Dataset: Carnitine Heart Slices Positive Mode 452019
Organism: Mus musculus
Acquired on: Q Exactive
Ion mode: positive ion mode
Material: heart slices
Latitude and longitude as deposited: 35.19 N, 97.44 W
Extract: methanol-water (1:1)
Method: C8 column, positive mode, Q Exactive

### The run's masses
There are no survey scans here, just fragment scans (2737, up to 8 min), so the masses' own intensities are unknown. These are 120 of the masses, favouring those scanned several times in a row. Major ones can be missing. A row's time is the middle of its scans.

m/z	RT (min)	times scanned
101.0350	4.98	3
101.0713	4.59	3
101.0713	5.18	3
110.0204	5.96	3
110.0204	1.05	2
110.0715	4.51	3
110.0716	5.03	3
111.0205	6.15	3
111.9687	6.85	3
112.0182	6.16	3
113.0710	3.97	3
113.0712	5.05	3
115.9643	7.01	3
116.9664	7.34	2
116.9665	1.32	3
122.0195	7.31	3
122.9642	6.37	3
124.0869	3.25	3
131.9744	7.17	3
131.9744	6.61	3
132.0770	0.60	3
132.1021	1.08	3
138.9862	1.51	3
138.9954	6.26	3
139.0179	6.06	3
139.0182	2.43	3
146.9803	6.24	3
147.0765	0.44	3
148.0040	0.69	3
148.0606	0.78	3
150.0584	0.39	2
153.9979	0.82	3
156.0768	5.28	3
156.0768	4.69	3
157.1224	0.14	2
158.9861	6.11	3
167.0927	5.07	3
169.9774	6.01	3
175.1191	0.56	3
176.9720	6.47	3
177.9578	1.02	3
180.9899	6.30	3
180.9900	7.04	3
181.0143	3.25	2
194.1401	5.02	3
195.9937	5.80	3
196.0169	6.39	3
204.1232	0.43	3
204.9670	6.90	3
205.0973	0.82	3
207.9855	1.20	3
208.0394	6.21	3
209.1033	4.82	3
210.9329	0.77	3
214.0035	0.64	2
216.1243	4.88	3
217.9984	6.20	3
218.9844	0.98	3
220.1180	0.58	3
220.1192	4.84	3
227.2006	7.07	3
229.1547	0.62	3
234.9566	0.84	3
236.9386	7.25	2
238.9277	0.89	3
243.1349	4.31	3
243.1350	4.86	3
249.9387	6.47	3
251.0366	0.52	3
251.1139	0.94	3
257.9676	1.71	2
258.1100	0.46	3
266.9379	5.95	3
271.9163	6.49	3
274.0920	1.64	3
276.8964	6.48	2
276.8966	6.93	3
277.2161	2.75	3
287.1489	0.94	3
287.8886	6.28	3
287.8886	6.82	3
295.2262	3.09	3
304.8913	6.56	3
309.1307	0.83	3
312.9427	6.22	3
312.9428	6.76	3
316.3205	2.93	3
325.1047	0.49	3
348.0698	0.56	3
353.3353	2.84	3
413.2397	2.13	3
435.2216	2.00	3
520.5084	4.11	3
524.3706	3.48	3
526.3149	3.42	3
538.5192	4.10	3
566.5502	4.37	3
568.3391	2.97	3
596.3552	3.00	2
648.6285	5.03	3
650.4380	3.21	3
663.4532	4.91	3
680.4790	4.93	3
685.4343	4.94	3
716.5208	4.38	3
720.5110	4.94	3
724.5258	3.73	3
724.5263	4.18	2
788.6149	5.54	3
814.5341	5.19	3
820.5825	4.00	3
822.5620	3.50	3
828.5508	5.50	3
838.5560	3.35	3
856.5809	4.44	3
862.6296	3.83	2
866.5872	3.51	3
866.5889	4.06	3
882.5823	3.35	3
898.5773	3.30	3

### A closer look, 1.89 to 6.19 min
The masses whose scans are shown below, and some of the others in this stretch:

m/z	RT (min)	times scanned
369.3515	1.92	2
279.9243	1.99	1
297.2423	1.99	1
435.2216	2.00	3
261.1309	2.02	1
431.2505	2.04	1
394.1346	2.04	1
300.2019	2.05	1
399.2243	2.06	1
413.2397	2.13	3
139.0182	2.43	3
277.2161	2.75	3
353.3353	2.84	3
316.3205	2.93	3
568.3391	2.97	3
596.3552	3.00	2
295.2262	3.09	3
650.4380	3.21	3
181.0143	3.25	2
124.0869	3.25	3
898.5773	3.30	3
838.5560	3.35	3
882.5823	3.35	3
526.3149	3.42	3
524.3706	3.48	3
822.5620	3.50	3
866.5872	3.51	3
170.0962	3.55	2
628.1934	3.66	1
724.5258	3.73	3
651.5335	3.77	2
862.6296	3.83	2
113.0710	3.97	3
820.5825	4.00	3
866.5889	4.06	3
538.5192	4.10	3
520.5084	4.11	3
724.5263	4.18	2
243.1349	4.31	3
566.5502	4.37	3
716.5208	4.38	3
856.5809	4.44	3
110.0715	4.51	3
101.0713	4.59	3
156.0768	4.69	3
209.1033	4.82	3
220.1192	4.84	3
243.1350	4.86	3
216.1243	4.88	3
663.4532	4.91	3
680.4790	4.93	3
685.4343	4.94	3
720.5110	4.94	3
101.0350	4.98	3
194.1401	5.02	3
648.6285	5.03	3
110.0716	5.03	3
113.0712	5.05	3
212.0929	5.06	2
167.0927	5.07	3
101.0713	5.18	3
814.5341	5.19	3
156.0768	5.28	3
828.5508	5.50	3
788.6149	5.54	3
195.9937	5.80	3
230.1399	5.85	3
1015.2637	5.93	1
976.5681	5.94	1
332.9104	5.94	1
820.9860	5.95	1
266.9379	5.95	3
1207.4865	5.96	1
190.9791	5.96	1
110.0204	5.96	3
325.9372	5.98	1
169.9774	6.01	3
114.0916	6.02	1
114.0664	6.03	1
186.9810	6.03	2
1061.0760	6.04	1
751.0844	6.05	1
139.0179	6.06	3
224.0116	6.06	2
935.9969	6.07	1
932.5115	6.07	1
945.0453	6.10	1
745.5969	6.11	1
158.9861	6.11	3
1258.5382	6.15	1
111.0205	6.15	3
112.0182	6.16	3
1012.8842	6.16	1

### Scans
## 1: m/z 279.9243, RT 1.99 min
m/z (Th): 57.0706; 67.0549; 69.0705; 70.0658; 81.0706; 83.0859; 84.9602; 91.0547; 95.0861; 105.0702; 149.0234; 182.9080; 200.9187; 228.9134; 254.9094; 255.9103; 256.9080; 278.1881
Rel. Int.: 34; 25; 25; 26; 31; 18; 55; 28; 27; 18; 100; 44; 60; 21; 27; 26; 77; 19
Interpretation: Low-mass fragments fit 70.0658 C4H8N+, 69.0705 C5H9+, 67.0549 C5H7+, 57.0706 C4H9+.

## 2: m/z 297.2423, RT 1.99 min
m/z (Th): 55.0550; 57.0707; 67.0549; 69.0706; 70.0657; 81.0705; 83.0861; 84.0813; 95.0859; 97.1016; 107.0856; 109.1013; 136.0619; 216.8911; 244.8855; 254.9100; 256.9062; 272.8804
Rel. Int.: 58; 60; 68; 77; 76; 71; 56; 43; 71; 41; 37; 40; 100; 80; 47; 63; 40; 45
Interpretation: Low-mass fragments fit 109.1013 C8H13+, 107.0856 C8H11+, 97.1016 C7H13+, 95.0859 C7H11+, 84.0813 C5H10N+, 83.0861 C6H11+, 81.0705 C6H9+, 70.0657 C4H8N+, 69.0706 C5H9+, 67.0549 C5H7+, 57.0707 C4H9+, 55.0550 C4H7+.

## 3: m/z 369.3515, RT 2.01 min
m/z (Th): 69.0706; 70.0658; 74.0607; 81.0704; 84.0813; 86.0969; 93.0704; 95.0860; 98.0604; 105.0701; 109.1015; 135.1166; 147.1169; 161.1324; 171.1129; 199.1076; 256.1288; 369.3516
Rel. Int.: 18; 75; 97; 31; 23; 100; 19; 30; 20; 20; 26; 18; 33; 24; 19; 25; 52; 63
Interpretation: Low-mass fragments fit 161.1324 C12H17+, 147.1169 C11H15+, 135.1166 C10H15+, 109.1015 C8H13+, 105.0701 C8H9+, 98.0604 C5H8NO+, 95.0860 C7H11+, 93.0704 C7H9+, 86.0969 C5H12N+, 84.0813 C5H10N+, 81.0704 C6H9+, 74.0607 C3H8NO+, 70.0658 C4H8N+, 69.0706 C5H9+.

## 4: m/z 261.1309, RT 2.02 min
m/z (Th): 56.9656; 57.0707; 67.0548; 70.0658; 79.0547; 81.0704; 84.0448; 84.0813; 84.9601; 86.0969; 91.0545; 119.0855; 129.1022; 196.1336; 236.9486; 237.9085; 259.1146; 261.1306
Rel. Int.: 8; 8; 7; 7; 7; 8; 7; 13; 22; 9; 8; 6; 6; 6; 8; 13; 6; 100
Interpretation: Low-mass fragments fit 119.0855 C9H11+, 91.0545 C7H7+, 86.0969 C5H12N+, 84.0813 C5H10N+, 84.0448 C4H6NO+, 81.0704 C6H9+, 79.0547 C6H7+, 70.0658 C4H8N+, 67.0548 C5H7+, 57.0707 C4H9+.

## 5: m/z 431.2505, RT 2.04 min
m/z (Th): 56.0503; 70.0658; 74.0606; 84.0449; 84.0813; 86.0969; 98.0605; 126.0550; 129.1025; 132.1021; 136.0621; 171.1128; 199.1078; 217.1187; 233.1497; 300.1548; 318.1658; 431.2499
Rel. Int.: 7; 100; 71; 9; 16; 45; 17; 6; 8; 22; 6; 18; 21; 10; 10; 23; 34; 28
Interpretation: Likely formula C19H34N4O7 ([M+H]+, ion C19H35N4O7+).
Fragment ions:
- 431.2499 precursor
- 318.1658 C13H24N3O6+
- 233.1497 C10H21N2O4+
- 217.1187 C9H17N2O4+
- 199.1078 C9H15N2O3+
- 171.1128 C8H15N2O2+
- 132.1021 C6H14NO2+
- 129.1025 C6H13N2O+
- 126.0550 C6H8NO2+
- 98.0605 C5H8NO+
- 86.0969 C5H12N+
- 84.0813 C5H10N+
- 84.0449 C4H6NO+
- 74.0606 C3H8NO+
- 70.0658 C4H8N+
- 56.0503 C3H6N+
Possible structures for C19H34N4O7 [M+H]+ (probability):
- CCC(C)C(NC(=O)C(NC(=O)C1CCCN1C(=O)C(N)C(C)O)C(C)O)C(=O)O (in silico) (0.07)
- CC(C)CC(NC(=O)C(NC(=O)C1CCCN1C(=O)C(N)C(C)O)C(C)O)C(=O)O (in silico) (0.06)
- other (0.87)

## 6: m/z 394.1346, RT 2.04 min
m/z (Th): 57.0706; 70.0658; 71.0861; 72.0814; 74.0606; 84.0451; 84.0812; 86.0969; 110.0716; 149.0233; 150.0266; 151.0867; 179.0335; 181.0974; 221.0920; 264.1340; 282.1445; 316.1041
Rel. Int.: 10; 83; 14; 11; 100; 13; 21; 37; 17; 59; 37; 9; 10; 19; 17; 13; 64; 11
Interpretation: Likely formula C15H23NO11 ([M+H]+, ion C15H24NO11+). A better scan would help confirm this.
Fragment ions:
- 316.1041 C13H18NO8+ (loss of C2H6O3)
- 179.0335 C9H7O4+
- 149.0233 C8H5O3+
- 86.0969 C5H12N+
- 84.0812 C5H10N+
- 84.0451 C4H6NO+
- 74.0606 C3H8NO+
- 72.0814 C4H10N+
- 71.0861 C5H11+
- 70.0658 C4H8N+
- 57.0706 C4H9+

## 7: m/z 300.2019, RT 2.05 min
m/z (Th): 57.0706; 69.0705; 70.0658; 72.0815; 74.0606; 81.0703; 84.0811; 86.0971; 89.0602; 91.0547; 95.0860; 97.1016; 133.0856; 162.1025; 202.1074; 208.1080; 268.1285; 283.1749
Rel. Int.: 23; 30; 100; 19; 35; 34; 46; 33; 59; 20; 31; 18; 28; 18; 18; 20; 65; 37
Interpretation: Tentative composition C12H30NO7+. A better scan would help confirm this.
Fragment ions:
- 283.1749 C12H27O7+ (loss of NH3)
- 202.1074 C9H16NO4+
- 133.0856 C6H13O3+
- 97.1016 C7H13+
- 95.0860 C7H11+
- 91.0547 C7H7+
- 89.0602 C4H9O2+
- 81.0703 C6H9+
- 69.0705 C5H9+
- 57.0706 C4H9+

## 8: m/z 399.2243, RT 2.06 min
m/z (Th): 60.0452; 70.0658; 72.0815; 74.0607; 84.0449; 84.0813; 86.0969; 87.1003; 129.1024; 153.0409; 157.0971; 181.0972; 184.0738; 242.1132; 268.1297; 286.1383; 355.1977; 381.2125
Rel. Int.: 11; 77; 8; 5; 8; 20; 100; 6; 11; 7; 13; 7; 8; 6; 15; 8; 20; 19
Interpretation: Tentative composition C18H31N4O6+. The call may need more than this one scan.
Fragment ions:
- 381.2125 C18H29N4O5+ (loss of H2O)
- 355.1977 C16H27N4O5+ (loss of C2H4O)
- 268.1297 C12H18N3O4+
- 242.1132 C10H16N3O4+
- 181.0972 C9H13N2O2+
- 157.0971 C7H13N2O2+
- 153.0409 C5H5N4O2+
- 129.1024 C6H13N2O+
- 86.0969 C5H12N+
- 84.0813 C5H10N+
- 84.0449 C4H6NO+
- 74.0607 C3H8NO+
- 72.0815 C4H10N+
- 70.0658 C4H8N+
- 60.0452 C2H6NO+

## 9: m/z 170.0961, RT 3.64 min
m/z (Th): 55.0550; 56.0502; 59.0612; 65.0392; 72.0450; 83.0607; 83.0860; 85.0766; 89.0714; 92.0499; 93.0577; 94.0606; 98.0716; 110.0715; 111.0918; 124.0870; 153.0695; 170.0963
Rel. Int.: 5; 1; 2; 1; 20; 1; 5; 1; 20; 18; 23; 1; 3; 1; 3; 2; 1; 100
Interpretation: Ion formula C12H12N+; adduct and structure open.

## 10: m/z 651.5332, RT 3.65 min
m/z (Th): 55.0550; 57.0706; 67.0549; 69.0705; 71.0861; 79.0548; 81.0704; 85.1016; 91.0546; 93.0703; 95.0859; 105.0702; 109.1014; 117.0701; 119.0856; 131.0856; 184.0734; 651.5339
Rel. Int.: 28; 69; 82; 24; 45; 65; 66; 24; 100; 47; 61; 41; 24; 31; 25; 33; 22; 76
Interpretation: Tentative composition C43H71O4+.
Fragment ions:
- 651.5339 precursor
- 131.0856 C10H11+
- 119.0856 C9H11+
- 117.0701 C9H9+
- 109.1014 C8H13+
- 105.0702 C8H9+
- 95.0859 C7H11+
- 93.0703 C7H9+
- 91.0546 C7H7+
- 85.1016 C6H13+
- 81.0704 C6H9+
- 79.0548 C6H7+
- 71.0861 C5H11+
- 69.0705 C5H9+
- 67.0549 C5H7+
- 57.0706 C4H9+
- 55.0550 C4H7+

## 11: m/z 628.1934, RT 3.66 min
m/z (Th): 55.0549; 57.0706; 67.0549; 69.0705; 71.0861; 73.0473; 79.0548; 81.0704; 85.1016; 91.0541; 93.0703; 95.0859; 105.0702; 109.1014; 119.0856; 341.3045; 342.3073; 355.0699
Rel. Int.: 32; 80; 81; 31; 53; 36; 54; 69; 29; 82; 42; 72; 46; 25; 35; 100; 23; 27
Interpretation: Reads as siloxane background ion. A better scan would help confirm this.

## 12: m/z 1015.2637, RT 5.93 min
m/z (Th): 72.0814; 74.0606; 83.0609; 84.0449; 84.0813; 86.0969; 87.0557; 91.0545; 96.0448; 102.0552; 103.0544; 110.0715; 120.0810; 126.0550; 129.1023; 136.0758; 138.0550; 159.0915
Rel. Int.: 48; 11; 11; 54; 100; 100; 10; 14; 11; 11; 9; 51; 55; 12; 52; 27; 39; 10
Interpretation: Low-mass fragments fit 159.0915 C10H11N2+, 120.0810 C8H10N+, 110.0715 C5H8N3+, 103.0544 C8H7+, 102.0552 C4H8NO2+, 96.0448 C5H6NO+, 91.0545 C7H7+, 87.0557 C3H7N2O+, 86.0969 C5H12N+, 84.0813 C5H10N+, 84.0449 C4H6NO+, 83.0609 C4H7N2+, 74.0606 C3H8NO+, 72.0814 C4H10N+.

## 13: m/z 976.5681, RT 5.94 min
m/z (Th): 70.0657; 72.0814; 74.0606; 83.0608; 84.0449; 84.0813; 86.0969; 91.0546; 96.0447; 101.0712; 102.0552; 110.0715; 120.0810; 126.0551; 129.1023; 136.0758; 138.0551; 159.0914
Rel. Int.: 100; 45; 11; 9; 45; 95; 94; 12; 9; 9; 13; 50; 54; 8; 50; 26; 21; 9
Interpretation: Low-mass fragments fit 159.0914 C10H11N2+, 120.0810 C8H10N+, 110.0715 C5H8N3+, 102.0552 C4H8NO2+, 101.0712 C4H9N2O+, 96.0447 C5H6NO+, 91.0546 C7H7+, 86.0969 C5H12N+, 84.0813 C5H10N+, 84.0449 C4H6NO+, 83.0608 C4H7N2+, 74.0606 C3H8NO+, 72.0814 C4H10N+, 70.0657 C4H8N+.

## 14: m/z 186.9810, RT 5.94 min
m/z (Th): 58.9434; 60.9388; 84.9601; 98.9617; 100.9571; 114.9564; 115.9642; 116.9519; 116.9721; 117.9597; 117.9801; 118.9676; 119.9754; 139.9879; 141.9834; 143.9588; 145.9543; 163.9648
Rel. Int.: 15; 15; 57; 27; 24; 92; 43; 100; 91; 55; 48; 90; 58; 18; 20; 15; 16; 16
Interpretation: Reads as inorganic or metal-containing ion.

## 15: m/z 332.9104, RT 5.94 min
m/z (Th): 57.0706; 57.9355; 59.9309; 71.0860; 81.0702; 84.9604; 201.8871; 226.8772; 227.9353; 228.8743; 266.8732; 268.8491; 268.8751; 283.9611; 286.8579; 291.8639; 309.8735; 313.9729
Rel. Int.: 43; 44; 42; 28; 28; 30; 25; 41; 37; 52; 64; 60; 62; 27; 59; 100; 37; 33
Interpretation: Reads as inorganic or metal-containing ion.

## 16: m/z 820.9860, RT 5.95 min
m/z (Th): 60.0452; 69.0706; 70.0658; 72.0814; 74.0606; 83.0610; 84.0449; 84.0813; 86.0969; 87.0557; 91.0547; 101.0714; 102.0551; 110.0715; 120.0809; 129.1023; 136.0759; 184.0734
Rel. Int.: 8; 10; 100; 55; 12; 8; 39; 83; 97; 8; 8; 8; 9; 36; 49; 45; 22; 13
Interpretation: Low-mass fragments fit 120.0809 C8H10N+, 110.0715 C5H8N3+, 102.0551 C4H8NO2+, 101.0714 C4H9N2O+, 91.0547 C7H7+, 87.0557 C3H7N2O+, 86.0969 C5H12N+, 84.0813 C5H10N+, 84.0449 C4H6NO+, 83.0610 C4H7N2+, 74.0606 C3H8NO+, 72.0814 C4H10N+, 70.0658 C4H8N+, 69.0706 C5H9+, 60.0452 C2H6NO+.

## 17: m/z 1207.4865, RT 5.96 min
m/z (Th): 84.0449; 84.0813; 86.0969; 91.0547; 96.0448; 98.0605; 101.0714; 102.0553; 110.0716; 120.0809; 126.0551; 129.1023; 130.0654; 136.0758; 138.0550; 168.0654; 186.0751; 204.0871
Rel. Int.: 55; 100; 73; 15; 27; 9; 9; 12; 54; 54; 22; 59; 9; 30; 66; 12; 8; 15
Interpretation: Low-mass fragments fit 130.0654 C9H8N+, 120.0809 C8H10N+, 110.0716 C5H8N3+, 102.0553 C4H8NO2+, 101.0714 C4H9N2O+, 98.0605 C5H8NO+, 96.0448 C5H6NO+, 91.0547 C7H7+, 86.0969 C5H12N+, 84.0813 C5H10N+, 84.0449 C4H6NO+.

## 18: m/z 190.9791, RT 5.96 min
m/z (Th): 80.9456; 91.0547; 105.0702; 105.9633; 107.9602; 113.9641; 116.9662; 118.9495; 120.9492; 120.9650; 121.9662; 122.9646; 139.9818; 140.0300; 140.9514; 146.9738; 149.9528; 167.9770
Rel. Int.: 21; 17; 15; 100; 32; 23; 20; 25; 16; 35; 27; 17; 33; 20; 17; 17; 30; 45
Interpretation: Reads as inorganic or metal-containing ion.

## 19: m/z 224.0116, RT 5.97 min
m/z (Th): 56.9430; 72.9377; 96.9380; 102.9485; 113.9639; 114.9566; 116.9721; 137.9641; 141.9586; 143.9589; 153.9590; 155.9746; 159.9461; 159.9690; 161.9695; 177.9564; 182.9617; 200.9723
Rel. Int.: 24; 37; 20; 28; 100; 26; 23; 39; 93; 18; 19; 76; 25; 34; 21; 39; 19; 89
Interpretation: Reads as inorganic or metal-containing ion.

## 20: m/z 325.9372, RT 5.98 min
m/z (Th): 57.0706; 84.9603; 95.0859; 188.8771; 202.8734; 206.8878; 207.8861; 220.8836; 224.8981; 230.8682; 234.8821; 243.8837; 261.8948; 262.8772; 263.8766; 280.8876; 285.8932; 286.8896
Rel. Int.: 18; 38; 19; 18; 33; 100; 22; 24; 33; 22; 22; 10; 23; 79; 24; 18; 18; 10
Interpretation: Reads as inorganic or metal-containing ion.

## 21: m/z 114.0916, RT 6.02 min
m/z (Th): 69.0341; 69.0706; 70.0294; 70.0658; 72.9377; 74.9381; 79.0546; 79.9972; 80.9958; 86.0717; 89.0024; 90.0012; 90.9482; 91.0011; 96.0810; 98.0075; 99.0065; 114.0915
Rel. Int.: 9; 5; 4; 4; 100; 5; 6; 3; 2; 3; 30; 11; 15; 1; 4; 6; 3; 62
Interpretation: Tentative composition C6H12NO+. Some main peaks are unassigned, so the spectrum may be mixed.

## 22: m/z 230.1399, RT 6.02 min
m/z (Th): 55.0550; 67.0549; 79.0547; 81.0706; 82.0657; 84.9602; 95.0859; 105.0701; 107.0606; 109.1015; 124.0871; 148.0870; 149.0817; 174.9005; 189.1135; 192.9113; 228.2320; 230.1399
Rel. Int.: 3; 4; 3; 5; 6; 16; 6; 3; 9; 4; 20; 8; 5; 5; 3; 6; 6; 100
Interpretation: Tentative composition C12H16N5+.
Fragment ions:
- 230.1399 precursor
- 189.1135 C10H13N4+ (loss of C2H3N)
- 149.0817 C7H9N4+ (loss of C5H7N)
- 148.0870 C8H10N3+ (loss of C4H6N2)
- 124.0871 C6H10N3+
- 109.1015 C8H13+
- 107.0606 C6H7N2+
- 105.0701 C8H9+
- 95.0859 C7H11+
- 82.0657 C5H8N+
- 81.0706 C6H9+
- 79.0547 C6H7+
- 67.0549 C5H7+
- 55.0550 C4H7+

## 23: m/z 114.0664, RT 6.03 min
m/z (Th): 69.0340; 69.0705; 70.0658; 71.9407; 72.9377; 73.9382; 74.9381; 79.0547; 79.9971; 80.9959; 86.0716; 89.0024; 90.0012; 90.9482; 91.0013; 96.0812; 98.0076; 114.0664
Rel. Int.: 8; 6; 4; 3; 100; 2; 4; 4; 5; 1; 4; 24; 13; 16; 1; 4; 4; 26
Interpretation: Tentative composition C4H8N3O+. Some main peaks are unassigned, so the spectrum may be mixed.

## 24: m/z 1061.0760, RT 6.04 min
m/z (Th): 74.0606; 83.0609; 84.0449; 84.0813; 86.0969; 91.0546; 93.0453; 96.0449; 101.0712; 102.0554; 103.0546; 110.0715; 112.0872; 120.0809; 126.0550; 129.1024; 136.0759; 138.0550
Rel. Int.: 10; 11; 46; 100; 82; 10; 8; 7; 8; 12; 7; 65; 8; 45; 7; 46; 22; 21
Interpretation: Low-mass fragments fit 120.0809 C8H10N+, 112.0872 C5H10N3+, 110.0715 C5H8N3+, 103.0546 C8H7+, 102.0554 C4H8NO2+, 101.0712 C4H9N2O+, 96.0449 C5H6NO+, 93.0453 C5H5N2+, 91.0546 C7H7+, 86.0969 C5H12N+, 84.0813 C5H10N+, 84.0449 C4H6NO+, 83.0609 C4H7N2+, 74.0606 C3H8NO+.

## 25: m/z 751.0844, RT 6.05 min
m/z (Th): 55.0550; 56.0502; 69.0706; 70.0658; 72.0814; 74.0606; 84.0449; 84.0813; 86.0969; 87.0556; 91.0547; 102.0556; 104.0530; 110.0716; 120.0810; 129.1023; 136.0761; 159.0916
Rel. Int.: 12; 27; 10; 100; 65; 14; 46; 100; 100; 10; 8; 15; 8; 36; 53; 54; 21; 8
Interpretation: Low-mass fragments fit 159.0916 C10H11N2+, 136.0761 C8H10NO+, 120.0810 C8H10N+, 110.0716 C5H8N3+, 102.0556 C4H8NO2+, 91.0547 C7H7+, 87.0556 C3H7N2O+, 86.0969 C5H12N+, 84.0813 C5H10N+, 84.0449 C4H6NO+, 74.0606 C3H8NO+, 72.0814 C4H10N+, 70.0658 C4H8N+, 69.0706 C5H9+, 56.0502 C3H6N+, 55.0550 C4H7+.

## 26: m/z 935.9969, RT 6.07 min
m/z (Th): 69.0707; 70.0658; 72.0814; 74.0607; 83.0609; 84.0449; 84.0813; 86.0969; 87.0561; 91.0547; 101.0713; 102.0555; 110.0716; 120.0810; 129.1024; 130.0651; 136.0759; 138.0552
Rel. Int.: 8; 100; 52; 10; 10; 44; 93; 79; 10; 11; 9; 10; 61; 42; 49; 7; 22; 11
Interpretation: Low-mass fragments fit 138.0552 C7H8NO2+, 130.0651 C9H8N+, 120.0810 C8H10N+, 110.0716 C5H8N3+, 102.0555 C4H8NO2+, 101.0713 C4H9N2O+, 91.0547 C7H7+, 87.0561 C3H7N2O+, 86.0969 C5H12N+, 84.0813 C5H10N+, 84.0449 C4H6NO+, 83.0609 C4H7N2+, 74.0607 C3H8NO+, 72.0814 C4H10N+, 70.0658 C4H8N+, 69.0707 C5H9+.

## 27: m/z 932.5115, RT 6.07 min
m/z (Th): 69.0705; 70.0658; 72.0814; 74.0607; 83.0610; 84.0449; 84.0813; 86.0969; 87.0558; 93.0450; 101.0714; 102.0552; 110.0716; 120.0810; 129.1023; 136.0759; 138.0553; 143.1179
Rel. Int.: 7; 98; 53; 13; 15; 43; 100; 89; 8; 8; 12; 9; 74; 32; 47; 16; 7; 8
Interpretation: Low-mass fragments fit 138.0553 C7H8NO2+, 120.0810 C8H10N+, 110.0716 C5H8N3+, 102.0552 C4H8NO2+, 101.0714 C4H9N2O+, 93.0450 C5H5N2+, 87.0558 C3H7N2O+, 86.0969 C5H12N+, 84.0813 C5H10N+, 84.0449 C4H6NO+, 83.0610 C4H7N2+, 74.0607 C3H8NO+, 72.0814 C4H10N+, 70.0658 C4H8N+, 69.0705 C5H9+.

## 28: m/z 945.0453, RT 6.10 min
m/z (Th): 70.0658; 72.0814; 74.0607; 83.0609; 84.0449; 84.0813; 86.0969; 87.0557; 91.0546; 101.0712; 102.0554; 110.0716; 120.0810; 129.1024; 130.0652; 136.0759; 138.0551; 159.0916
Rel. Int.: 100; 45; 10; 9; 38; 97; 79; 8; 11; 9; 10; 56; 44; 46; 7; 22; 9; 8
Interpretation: Low-mass fragments fit 159.0916 C10H11N2+, 130.0652 C9H8N+, 120.0810 C8H10N+, 110.0716 C5H8N3+, 102.0554 C4H8NO2+, 101.0712 C4H9N2O+, 91.0546 C7H7+, 87.0557 C3H7N2O+, 86.0969 C5H12N+, 84.0813 C5H10N+, 84.0449 C4H6NO+, 83.0609 C4H7N2+, 74.0607 C3H8NO+, 72.0814 C4H10N+, 70.0658 C4H8N+.

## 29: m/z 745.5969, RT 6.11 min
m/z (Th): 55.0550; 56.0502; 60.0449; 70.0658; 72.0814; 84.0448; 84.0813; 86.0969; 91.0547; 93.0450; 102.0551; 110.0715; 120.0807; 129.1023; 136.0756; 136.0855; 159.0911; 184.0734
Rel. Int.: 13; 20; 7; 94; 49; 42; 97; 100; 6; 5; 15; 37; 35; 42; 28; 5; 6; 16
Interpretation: Low-mass fragments fit 120.0807 C8H10N+, 110.0715 C5H8N3+, 102.0551 C4H8NO2+, 93.0450 C5H5N2+, 91.0547 C7H7+, 86.0969 C5H12N+, 84.0813 C5H10N+, 84.0448 C4H6NO+, 72.0814 C4H10N+, 70.0658 C4H8N+, 60.0449 C2H6NO+, 56.0502 C3H6N+, 55.0550 C4H7+.

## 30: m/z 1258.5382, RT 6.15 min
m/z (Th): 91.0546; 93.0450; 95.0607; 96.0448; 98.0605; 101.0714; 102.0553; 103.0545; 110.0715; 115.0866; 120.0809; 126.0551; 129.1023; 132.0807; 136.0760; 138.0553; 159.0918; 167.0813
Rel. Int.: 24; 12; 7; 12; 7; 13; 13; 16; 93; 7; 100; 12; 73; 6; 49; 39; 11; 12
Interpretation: Low-mass fragments fit 159.0918 C10H11N2+, 138.0553 C7H8NO2+, 136.0760 C8H10NO+, 132.0807 C9H10N+, 120.0809 C8H10N+, 115.0866 C5H11N2O+, 110.0715 C5H8N3+, 103.0545 C8H7+, 102.0553 C4H8NO2+, 101.0714 C4H9N2O+, 98.0605 C5H8NO+, 96.0448 C5H6NO+, 95.0607 C5H7N2+, 93.0450 C5H5N2+, 91.0546 C7H7+.

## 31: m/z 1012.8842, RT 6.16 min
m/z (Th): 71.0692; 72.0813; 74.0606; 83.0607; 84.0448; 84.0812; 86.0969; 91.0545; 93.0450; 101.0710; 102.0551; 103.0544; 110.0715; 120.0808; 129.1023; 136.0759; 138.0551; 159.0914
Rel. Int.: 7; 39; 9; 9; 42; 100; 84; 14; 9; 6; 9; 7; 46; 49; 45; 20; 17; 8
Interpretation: Low-mass fragments fit 159.0914 C10H11N2+, 136.0759 C8H10NO+, 120.0808 C8H10N+, 110.0715 C5H8N3+, 103.0544 C8H7+, 102.0551 C4H8NO2+, 101.0710 C4H9N2O+, 93.0450 C5H5N2+, 91.0545 C7H7+, 86.0969 C5H12N+, 84.0812 C5H10N+, 84.0448 C4H6NO+, 83.0607 C4H7N2+, 74.0606 C3H8NO+, 72.0813 C4H10N+.

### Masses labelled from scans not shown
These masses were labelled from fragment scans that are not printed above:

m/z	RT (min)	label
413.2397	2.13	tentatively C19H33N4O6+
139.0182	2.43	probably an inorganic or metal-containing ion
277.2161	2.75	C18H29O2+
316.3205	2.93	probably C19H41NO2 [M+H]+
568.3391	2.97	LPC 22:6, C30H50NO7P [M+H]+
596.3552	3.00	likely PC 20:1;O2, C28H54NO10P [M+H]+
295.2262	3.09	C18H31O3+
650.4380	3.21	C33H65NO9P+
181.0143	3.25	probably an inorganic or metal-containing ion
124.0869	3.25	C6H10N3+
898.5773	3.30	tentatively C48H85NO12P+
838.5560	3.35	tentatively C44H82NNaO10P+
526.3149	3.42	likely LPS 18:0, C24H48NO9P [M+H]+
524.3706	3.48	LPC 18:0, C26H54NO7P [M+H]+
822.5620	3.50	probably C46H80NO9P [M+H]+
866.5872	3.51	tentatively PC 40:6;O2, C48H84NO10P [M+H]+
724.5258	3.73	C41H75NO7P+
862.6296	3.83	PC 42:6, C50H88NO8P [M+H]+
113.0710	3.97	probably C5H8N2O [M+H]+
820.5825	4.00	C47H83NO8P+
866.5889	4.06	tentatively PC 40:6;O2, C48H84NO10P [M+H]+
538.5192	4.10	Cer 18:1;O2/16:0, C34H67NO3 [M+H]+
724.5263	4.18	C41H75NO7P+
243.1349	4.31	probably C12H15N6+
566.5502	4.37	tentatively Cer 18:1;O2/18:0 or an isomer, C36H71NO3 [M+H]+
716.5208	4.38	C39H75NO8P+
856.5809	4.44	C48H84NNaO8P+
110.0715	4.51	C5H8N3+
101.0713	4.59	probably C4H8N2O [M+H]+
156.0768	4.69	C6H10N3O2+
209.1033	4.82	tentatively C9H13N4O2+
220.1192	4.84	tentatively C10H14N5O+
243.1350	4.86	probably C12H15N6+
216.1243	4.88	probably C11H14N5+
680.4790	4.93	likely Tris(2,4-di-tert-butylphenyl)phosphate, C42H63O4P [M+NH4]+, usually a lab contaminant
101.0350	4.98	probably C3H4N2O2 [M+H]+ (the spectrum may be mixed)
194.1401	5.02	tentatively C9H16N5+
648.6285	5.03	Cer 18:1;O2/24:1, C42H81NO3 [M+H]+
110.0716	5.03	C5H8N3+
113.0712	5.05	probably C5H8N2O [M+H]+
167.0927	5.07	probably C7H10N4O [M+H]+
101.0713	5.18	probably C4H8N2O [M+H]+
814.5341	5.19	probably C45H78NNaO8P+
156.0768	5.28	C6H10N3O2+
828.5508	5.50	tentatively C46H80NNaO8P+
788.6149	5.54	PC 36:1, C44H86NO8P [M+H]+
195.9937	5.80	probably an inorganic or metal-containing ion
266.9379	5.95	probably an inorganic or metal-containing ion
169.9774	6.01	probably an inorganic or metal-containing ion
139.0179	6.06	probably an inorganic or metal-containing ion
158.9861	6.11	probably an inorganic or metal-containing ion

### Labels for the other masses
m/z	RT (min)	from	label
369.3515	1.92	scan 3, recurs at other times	unlabelled (perhaps background, or a peak's tail)
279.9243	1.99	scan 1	unlabelled
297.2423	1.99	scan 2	unlabelled
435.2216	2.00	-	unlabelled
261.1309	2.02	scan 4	unlabelled
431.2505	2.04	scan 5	probably C19H34N4O7 [M+H]+
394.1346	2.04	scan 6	probably C15H23NO11 [M+H]+
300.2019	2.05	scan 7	tentatively C12H30NO7+
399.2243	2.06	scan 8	tentatively C18H31N4O6+
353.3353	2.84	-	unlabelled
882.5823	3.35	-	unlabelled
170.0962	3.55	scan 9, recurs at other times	probably C12H12N+ (perhaps background, or a peak's tail)
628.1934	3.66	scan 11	probably a siloxane background ion
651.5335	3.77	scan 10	tentatively C43H71O4+
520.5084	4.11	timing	probably [M+H-H2O]+ of the molecule that gives 538.5192 (Cer 18:1;O2/16:0)
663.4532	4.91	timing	probably [M+H]+ of the molecule that gives 680.4790 (likely Tris(2,4-di-tert-butylphenyl)phosphate), usually a lab contaminant
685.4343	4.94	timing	probably [M+Na]+ of the molecule that gives 680.4790 (likely Tris(2,4-di-tert-butylphenyl)phosphate), usually a lab contaminant
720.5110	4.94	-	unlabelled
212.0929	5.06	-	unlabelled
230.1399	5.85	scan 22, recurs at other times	tentatively C12H16N5+ (perhaps background, or a peak's tail)
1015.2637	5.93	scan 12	unlabelled
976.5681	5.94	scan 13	unlabelled
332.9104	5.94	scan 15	probably an inorganic or metal-containing ion
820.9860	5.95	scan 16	unlabelled
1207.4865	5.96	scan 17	unlabelled
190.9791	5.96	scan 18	probably an inorganic or metal-containing ion
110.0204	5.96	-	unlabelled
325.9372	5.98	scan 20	probably an inorganic or metal-containing ion
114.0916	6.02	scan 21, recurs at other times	tentatively C6H12NO+ (the spectrum may be mixed) (perhaps background, or a peak's tail)
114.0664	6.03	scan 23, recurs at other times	tentatively C4H8N3O+ (the spectrum may be mixed) (perhaps background, or a peak's tail)
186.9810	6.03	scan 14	probably an inorganic or metal-containing ion
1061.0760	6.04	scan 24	unlabelled
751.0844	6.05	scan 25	unlabelled
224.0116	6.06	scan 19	probably an inorganic or metal-containing ion
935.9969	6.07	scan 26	unlabelled
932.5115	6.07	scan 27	unlabelled
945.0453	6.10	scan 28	unlabelled
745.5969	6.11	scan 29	unlabelled
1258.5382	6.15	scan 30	unlabelled
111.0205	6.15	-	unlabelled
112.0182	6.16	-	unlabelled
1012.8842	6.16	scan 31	unlabelled

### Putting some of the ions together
- At 4.10 min, 2 masses probably come from one molecule, Cer 18:1;O2/16:0 (C34H67NO3): 538.5192 [M+H]+ and 520.5084 [M+H-H2O]+.
- At 4.93 min, 3 masses probably come from one molecule, likely Tris(2,4-di-tert-butylphenyl)phosphate (C42H63O4P), usually a lab contaminant: 680.4790 [M+NH4]+, 663.4532 [M+H]+ and 685.4343 [M+Na]+.